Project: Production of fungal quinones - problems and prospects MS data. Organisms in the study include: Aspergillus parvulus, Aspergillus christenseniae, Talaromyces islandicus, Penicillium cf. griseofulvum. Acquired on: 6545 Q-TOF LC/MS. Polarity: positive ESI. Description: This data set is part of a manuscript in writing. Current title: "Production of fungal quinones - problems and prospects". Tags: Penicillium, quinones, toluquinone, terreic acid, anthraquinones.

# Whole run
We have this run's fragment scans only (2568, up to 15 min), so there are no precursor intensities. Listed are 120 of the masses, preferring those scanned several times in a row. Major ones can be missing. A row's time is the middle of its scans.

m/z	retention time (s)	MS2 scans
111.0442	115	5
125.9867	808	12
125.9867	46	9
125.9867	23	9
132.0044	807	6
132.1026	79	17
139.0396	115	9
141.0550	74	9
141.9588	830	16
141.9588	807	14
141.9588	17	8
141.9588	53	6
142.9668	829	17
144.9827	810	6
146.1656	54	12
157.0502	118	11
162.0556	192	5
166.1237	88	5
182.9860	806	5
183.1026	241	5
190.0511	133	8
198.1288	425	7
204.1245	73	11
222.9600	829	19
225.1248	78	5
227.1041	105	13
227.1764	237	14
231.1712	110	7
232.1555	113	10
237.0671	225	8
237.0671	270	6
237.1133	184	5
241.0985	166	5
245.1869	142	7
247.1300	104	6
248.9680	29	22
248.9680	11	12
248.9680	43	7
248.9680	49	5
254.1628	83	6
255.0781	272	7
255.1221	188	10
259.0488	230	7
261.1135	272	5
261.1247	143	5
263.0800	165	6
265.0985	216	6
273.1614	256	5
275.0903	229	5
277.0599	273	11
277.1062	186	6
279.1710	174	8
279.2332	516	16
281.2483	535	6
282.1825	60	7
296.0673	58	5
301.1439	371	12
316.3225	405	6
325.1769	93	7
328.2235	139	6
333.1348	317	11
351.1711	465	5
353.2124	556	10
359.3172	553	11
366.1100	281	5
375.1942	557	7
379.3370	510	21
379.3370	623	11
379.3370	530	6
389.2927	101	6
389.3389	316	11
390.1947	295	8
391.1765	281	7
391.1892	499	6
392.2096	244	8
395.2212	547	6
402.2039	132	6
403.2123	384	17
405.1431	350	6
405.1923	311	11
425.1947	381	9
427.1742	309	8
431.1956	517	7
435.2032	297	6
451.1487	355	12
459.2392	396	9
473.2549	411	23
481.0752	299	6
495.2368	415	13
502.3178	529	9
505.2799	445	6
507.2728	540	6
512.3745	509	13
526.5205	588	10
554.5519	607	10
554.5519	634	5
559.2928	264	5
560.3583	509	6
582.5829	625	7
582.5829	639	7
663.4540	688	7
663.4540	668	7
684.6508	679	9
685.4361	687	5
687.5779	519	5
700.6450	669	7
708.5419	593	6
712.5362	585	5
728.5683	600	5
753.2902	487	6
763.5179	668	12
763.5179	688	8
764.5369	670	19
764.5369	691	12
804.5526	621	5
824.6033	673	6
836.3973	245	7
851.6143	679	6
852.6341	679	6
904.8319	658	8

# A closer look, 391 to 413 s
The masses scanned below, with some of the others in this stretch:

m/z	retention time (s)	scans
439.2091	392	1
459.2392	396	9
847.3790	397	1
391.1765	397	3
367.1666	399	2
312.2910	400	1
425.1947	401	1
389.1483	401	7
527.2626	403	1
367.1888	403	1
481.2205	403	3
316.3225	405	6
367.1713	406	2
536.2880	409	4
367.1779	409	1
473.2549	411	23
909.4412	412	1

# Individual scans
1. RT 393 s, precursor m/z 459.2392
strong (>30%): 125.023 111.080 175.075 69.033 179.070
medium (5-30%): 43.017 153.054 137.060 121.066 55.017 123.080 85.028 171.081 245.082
Composition C26H35O7+; not identified further. Confidence 0.94.
Annotated peaks: 43.017: C2H3O+; 55.017: C3H3O+; 69.033: C4H5O+; 85.028: C4H5O2+; 111.080: C7H11O+; 123.080: C8H11O+; 125.023: C6H5O3+; 137.060: C8H9O2+; 153.054: C8H9O3+; 175.075: C11H11O2+; 179.070: C10H11O3+

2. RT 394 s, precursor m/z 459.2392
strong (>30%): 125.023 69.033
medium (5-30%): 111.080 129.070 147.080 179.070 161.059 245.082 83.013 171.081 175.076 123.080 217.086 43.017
C26H35O7+; most likely C26H34O7 as [M+H]+. No structure assigned. Confidence 0.91.
Annotated peaks: 43.017: C2H3O+; 69.033: C4H5O+; 83.013: C4H3O2+; 111.080: C7H11O+; 123.080: C8H11O+; 125.023: C6H5O3+; 129.070: C10H9+; 147.080: C10H11O+; 161.059: C10H9O2+; 171.081: C12H11O+; 179.070: C10H11O3+; 217.086: C13H13O3+; 245.082: C14H13O4+

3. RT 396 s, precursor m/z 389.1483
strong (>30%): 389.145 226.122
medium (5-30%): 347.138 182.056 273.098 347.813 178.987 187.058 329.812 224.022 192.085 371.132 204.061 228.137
Tentative composition C21H22N2NaO4+. Another ion of the same compound would help confirm this. Confidence 0.57.
Annotated peaks: 226.122: C15H16NO+ loss of C6H6NNaO3; 273.098: C16H14N2NaO+ loss of C5H8O3; 389.145: C21H22N2NaO4+ (precursor)

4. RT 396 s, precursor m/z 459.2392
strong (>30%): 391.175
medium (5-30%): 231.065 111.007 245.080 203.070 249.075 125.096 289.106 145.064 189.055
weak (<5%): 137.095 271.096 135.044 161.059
C26H35O7+; most likely C26H34O7 as [M+H]+. No structure assigned. Confidence 0.93.
Annotated peaks: 111.007: C5H3O3+; 125.096: C8H13O+; 137.095: C9H13O+; 145.064: C10H9O+; 203.070: C12H11O3+; 231.065: C13H11O4+; 245.080: C14H13O4+; 249.075: C13H13O5+; 271.096: C16H15O4+ loss of C10H20O3; 289.106: C16H17O5+ loss of C10H18O2; 391.175: C21H27O7+ loss of C5H8

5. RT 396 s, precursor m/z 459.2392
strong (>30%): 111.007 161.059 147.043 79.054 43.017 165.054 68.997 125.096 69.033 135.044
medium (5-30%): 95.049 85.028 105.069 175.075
Tentative composition C26H35O7+. Confidence 0.89.
Annotated peaks: 43.017: C2H3O+; 68.997: C3HO2+; 69.033: C4H5O+; 79.054: C6H7+; 85.028: C4H5O2+; 95.049: C6H7O+; 105.069: C8H9+; 111.007: C5H3O3+; 125.096: C8H13O+; 135.044: C8H7O2+; 147.043: C9H7O2+; 161.059: C10H9O2+; 165.054: C9H9O3+; 175.075: C11H11O2+

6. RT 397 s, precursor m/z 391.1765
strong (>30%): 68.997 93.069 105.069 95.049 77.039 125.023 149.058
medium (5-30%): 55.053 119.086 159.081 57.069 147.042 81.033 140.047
Tentative composition C21H27O7+. May be an in-source fragment. Confidence 0.55.
Annotated peaks: 55.053: C4H7+; 57.069: C4H9+; 68.997: C3HO2+; 77.039: C6H5+; 81.033: C5H5O+; 93.069: C7H9+; 95.049: C6H7O+; 105.069: C8H9+; 119.086: C9H11+; 125.023: C6H5O3+; 140.047: C7H8O3+•; 149.058: C9H9O2+; 159.081: C11H11O+

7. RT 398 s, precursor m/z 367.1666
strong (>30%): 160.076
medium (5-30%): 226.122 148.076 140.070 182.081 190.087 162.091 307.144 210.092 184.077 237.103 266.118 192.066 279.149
C21H23N2O4+; most likely C21H22N2O4 as [M+H]+. No structure assigned. Confidence 0.93.
Annotated peaks: 140.070: C7H10NO2+; 148.076: C9H10NO+; 160.076: C10H10NO+; 162.091: C10H12NO+; 182.081: C9H12NO3+ loss of C12H11NO; 190.087: C11H12NO2+ loss of C10H11NO2; 192.066: C10H10NO3+ loss of C11H13NO; 210.092: C14H12NO+ loss of C7H11NO3; 226.122: C15H16NO+ loss of C6H7NO3; 237.103: C15H13N2O+ loss of C6H10O3; 266.118: C17H16NO2+ loss of C4H7NO2; 279.149: C18H19N2O+ loss of C3H4O3; 307.144: C19H19N2O2+ loss of C2H4O2
Structure candidates for C21H22N2O4 [M+H]+, most likely first: Speradine a, CC(=O)C1=C(O)C2C3C4C(=O)N(C)c5cccc(c54)CC3C(C)(C)N2C1=O: 0.42; none of these: 0.58

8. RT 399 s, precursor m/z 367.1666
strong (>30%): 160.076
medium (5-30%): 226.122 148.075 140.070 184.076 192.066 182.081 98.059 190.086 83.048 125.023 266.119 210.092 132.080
C21H23N2O4+; most likely C21H22N2O4 as [M+H]+. No structure assigned. Confidence 0.94.
Annotated peaks: 83.048: C5H7O+; 98.059: C5H8NO+; 125.023: C6H5O3+; 132.080: C9H10N+; 140.070: C7H10NO2+; 148.075: C9H10NO+; 160.076: C10H10NO+; 182.081: C9H12NO3+ loss of C12H11NO; 184.076: C12H10NO+ loss of C9H13NO3; 190.086: C11H12NO2+ loss of C10H11NO2; 192.066: C10H10NO3+ loss of C11H13NO; 210.092: C14H12NO+ loss of C7H11NO3; 226.122: C15H16NO+ loss of C6H7NO3; 266.119: C17H16NO2+ loss of C4H7NO2
Structure candidates for C21H22N2O4 [M+H]+, most likely first: Speradine a, CC(=O)C1=C(O)C2C3C4C(=O)N(C)c5cccc(c54)CC3C(C)(C)N2C1=O: 0.42; none of these: 0.58

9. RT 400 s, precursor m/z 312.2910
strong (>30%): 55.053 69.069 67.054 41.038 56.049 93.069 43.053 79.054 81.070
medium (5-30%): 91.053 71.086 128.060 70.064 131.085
Level 3: related to SPB 18:1;O2, with +C (+12.0000 Da). Likely C19H37NO2, observed as [M+H]+. The scaffold is a hypothesis.
Annotated peaks: 41.038: C3H5+; 43.053: C3H7+; 55.053: C4H7+; 56.049: C3H6N+; 67.054: C5H7+; 69.069: C5H9+; 70.064: C4H8N+; 71.086: C5H11+; 79.054: C6H7+; 81.070: C6H9+; 91.053: C7H7+; 93.069: C7H9+

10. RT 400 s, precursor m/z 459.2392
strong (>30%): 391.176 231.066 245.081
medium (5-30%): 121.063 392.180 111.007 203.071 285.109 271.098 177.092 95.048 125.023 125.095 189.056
C26H35O7+; most likely C26H34O7 as [M+H]+. No structure assigned. Confidence 0.90.
Annotated peaks: 95.048: C6H7O+; 111.007: C5H3O3+; 121.063: C8H9O+; 125.023: C6H5O3+; 125.095: C8H13O+; 231.066: C13H11O4+; 245.081: C14H13O4+; 391.176: C21H27O7+ loss of C5H8

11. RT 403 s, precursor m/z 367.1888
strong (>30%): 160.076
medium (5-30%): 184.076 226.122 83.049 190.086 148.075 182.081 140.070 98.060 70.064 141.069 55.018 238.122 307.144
Low-mass fragments fit 141.069 C11H9+, 70.064 C4H8N+, 55.018 C3H3O+. Candidate ion formulas, none certain: C18H27N2O6+ 0.23. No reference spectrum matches.

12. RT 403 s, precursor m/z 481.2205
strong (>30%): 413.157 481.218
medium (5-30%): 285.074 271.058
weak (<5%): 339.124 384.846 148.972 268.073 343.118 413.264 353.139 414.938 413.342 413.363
Tentative composition C26H34NaO7+. Another ion of the same compound would help confirm this. Confidence 0.75.
Annotated peaks: 413.157: C21H26NaO7+ loss of C5H8; 481.218: C26H34NaO7+ (precursor)

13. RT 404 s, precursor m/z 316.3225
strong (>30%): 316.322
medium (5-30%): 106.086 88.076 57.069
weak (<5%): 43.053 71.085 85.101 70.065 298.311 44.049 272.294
Composition C19H42NO2+; not identified further. Confidence 1.00.
Annotated peaks: 43.053: C3H7+; 57.069: C4H9+; 71.085: C5H11+; 85.101: C6H13+; 298.311: C19H40NO+ loss of H2O; 316.322: C19H42NO2+ (precursor)

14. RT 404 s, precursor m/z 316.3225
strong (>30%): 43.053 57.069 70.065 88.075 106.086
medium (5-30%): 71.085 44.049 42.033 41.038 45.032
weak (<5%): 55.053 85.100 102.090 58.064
C19H42NO2+; most likely C19H41NO2 as [M+H]+. No structure assigned. Confidence 0.94. Likely class: Organonitrogen compounds.
Annotated peaks: 41.038: C3H5+; 42.033: C2H4N+; 43.053: C3H7+; 44.049: C2H6N+; 45.032: C2H5O+; 57.069: C4H9+; 70.065: C4H8N+; 71.085: C5H11+; 88.075: C4H10NO+; 106.086: C4H12NO2+
Structure candidates for C19H41NO2 [M+H]+, most likely first: 2-[2-hydroxyethyl(pentadecyl)amino]ethanol, CCCCCCCCCCCCCCCN(CCO)CCO: 0.44; 2-[2-hydroxyethyl(13-methyltetradecyl)amino]ethanol, CC(C)CCCCCCCCCCCCN(CCO)CCO: 0.04; none of these: 0.52

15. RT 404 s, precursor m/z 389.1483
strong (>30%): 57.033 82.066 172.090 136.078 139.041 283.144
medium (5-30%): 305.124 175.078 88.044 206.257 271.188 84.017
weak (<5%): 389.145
C21H22N2NaO4+; most likely C21H22N2O4 as [M+Na]+. No structure assigned. Another ion of the same compound would help confirm this. Confidence 0.81.
Annotated peaks: 57.033: C3H5O+; 82.066: C5H8N+; 305.124: C17H18N2NaO2+ loss of C4H4O2; 389.145: C21H22N2NaO4+ (precursor)

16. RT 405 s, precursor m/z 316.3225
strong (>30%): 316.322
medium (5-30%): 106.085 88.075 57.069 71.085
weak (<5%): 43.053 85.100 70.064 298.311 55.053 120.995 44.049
Composition C19H42NO2+; not identified further. Confidence 1.00.
Annotated peaks: 43.053: C3H7+; 57.069: C4H9+; 71.085: C5H11+; 85.100: C6H13+; 298.311: C19H40NO+ loss of H2O; 316.322: C19H42NO2+ (precursor)

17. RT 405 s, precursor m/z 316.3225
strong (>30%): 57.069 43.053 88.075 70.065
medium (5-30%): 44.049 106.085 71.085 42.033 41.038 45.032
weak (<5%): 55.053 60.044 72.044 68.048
C19H42NO2+; most likely C19H41NO2 as [M+H]+. No structure assigned. Confidence 0.94. Likely class: Organonitrogen compounds.
Annotated peaks: 41.038: C3H5+; 42.033: C2H4N+; 43.053: C3H7+; 44.049: C2H6N+; 45.032: C2H5O+; 57.069: C4H9+; 70.065: C4H8N+; 71.085: C5H11+; 88.075: C4H10NO+; 106.085: C4H12NO2+
Structure candidates for C19H41NO2 [M+H]+, most likely first: 2-[2-hydroxyethyl(pentadecyl)amino]ethanol, CCCCCCCCCCCCCCCN(CCO)CCO: 0.44; 2-[2-hydroxyethyl(13-methyltetradecyl)amino]ethanol, CC(C)CCCCCCCCCCCCN(CCO)CCO: 0.04; none of these: 0.52

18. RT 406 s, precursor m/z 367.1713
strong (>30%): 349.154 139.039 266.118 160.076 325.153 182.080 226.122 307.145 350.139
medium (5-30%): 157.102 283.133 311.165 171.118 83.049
Low-mass fragments fit 171.118 C13H15+. No confident formula. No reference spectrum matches.

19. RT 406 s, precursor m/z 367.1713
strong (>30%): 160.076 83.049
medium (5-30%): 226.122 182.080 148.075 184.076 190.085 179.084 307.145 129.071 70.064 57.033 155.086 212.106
Low-mass fragments fit 70.064 C4H8N+, 57.033 C3H5O+. No confident formula. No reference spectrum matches.

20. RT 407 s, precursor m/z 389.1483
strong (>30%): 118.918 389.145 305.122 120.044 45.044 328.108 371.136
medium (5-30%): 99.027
Tentative composition C21H22N2NaO4+. Another ion of the same compound would help confirm this.

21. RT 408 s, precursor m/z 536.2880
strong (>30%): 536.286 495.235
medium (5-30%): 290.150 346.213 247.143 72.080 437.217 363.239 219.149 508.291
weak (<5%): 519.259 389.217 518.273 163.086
C29H38N5O5+; most likely C29H37N5O5 as [M+H]+. No structure assigned. This scan alone may not settle the call. Confidence 0.76.
Annotated peaks: 72.080: C4H10N+; 163.086: C9H11N2O+; 219.149: C13H19N2O+; 247.143: C14H19N2O2+; 290.150: C15H20N3O3+; 346.213: C19H28N3O3+ loss of C10H10N2O2; 363.239: C19H31N4O3+ loss of C10H7NO2; 389.217: C20H29N4O4+ loss of C9H9NO; 437.217: C24H29N4O4+ loss of C5H9NO; 508.291: C28H38N5O4+ loss of CO; 518.273: C29H36N5O4+ loss of H2O; 519.259: C29H35N4O5+ loss of NH3; 536.286: C29H38N5O5+ (precursor)

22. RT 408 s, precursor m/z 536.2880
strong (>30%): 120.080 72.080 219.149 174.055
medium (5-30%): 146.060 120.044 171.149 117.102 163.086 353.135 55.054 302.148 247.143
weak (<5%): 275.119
C29H38N5O5+; most likely C29H37N5O5 as [M+H]+. No structure assigned. Confidence 0.77.
Annotated peaks: 55.054: C4H7+; 72.080: C4H10N+; 117.102: C5H13N2O+; 120.044: C7H6NO+; 120.080: C8H10N+; 146.060: C9H8NO+; 163.086: C9H11N2O+; 171.149: C9H19N2O+; 174.055: C10H8NO2+; 219.149: C13H19N2O+; 247.143: C14H19N2O2+; 275.119: C18H15N2O+; 302.148: C16H20N3O3+; 353.135: C21H21O5+ loss of C8H17N5

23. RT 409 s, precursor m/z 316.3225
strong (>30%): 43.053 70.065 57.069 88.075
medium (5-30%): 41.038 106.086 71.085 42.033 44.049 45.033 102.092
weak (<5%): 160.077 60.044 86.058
C19H42NO2+; most likely C19H41NO2 as [M+H]+. No structure assigned. Confidence 0.94. Likely class: Organonitrogen compounds.
Annotated peaks: 41.038: C3H5+; 42.033: C2H4N+; 43.053: C3H7+; 44.049: C2H6N+; 45.033: C2H5O+; 57.069: C4H9+; 70.065: C4H8N+; 71.085: C5H11+; 88.075: C4H10NO+; 102.092: C5H12NO+; 106.086: C4H12NO2+
Structure candidates for C19H41NO2 [M+H]+, most likely first: 2-[2-hydroxyethyl(pentadecyl)amino]ethanol, CCCCCCCCCCCCCCCN(CCO)CCO: 0.44; 2-[2-hydroxyethyl(13-methyltetradecyl)amino]ethanol, CC(C)CCCCCCCCCCCCN(CCO)CCO: 0.04; none of these: 0.52

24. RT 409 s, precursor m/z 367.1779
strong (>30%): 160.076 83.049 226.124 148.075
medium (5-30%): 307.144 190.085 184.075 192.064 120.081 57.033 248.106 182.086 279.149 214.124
Low-mass fragments fit 120.081 C8H10N+, 57.033 C3H5O+. No confident formula. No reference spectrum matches.

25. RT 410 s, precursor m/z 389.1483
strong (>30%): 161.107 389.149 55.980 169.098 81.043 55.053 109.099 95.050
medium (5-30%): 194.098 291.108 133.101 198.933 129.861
C21H22N2NaO4+; most likely C21H22N2O4 as [M+Na]+. No structure assigned. Another ion of the same compound would help confirm this. Confidence 0.83.
Annotated peaks: 55.053: C4H7+; 81.043: C4H5N2+; 95.050: C6H7O+; 133.101: C10H13+; 161.107: C10H13N2+; 291.108: C16H16N2NaO2+ loss of C5H6O2; 389.149: C21H22N2NaO4+ (precursor)

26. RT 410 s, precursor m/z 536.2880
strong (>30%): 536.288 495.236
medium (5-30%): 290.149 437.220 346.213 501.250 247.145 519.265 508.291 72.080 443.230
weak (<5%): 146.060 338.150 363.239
C29H38N5O5+; most likely C29H37N5O5 as [M+H]+. No structure assigned. This scan alone may not settle the call. Confidence 0.76.
Annotated peaks: 72.080: C4H10N+; 146.060: C9H8NO+; 247.145: C14H19N2O2+; 290.149: C15H20N3O3+; 338.150: C19H20N3O3+ loss of C10H18N2O2; 346.213: C19H28N3O3+ loss of C10H10N2O2; 363.239: C19H31N4O3+ loss of C10H7NO2; 501.250: C29H33N4O4+ loss of H2O + NH3; 508.291: C28H38N5O4+ loss of CO; 536.288: C29H38N5O5+ (precursor)

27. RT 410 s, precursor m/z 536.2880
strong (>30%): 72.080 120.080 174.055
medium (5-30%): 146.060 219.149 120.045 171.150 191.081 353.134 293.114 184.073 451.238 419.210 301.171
C29H38N5O5+; most likely C29H37N5O5 as [M+H]+. No structure assigned. This scan alone may not settle the call. Confidence 0.76.
Annotated peaks: 72.080: C4H10N+; 120.045: C7H6NO+; 120.080: C8H10N+; 146.060: C9H8NO+; 171.150: C9H19N2O+; 174.055: C10H8NO2+; 191.081: C10H11N2O2+; 219.149: C13H19N2O+; 293.114: C14H17N2O5+; 301.171: C21H21N2+; 353.134: C19H19N3O4+•

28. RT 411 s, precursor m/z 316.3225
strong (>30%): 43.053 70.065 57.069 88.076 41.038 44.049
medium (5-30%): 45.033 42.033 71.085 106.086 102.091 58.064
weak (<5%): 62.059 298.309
C19H42NO2+; most likely C19H41NO2 as [M+H]+. No structure assigned. Confidence 0.94. Likely class: Organonitrogen compounds.
Annotated peaks: 41.038: C3H5+; 42.033: C2H4N+; 43.053: C3H7+; 44.049: C2H6N+; 45.033: C2H5O+; 57.069: C4H9+; 58.064: C3H8N+; 62.059: C2H8NO+; 70.065: C4H8N+; 71.085: C5H11+; 88.076: C4H10NO+; 102.091: C5H12NO+; 106.086: C4H12NO2+
Structure candidates for C19H41NO2 [M+H]+, most likely first: 2-[2-hydroxyethyl(pentadecyl)amino]ethanol, CCCCCCCCCCCCCCCN(CCO)CCO: 0.44; 2-[2-hydroxyethyl(13-methyltetradecyl)amino]ethanol, CC(C)CCCCCCCCCCCCN(CCO)CCO: 0.04; none of these: 0.52

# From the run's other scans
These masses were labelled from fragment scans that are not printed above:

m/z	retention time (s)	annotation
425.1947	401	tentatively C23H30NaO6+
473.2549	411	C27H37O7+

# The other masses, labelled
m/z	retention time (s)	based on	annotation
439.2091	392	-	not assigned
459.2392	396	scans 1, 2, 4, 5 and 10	probably C26H34O7 [M+H]+
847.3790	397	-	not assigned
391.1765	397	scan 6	tentatively C21H27O7+
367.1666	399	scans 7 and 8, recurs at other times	probably C21H22N2O4 [M+H]+ (perhaps background, or a peak's tail)
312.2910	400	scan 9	probably C19H37NO2 [M+H]+
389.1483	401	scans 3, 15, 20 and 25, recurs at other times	probably C21H22N2O4 [M+Na]+ (perhaps background, or a peak's tail)
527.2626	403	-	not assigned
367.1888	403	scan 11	not assigned
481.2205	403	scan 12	tentatively C26H34NaO7+
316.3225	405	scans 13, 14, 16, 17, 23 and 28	probably C19H41NO2 [M+H]+
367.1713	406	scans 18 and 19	not assigned
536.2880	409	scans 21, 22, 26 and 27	probably C29H37N5O5 [M+H]+
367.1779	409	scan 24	not assigned
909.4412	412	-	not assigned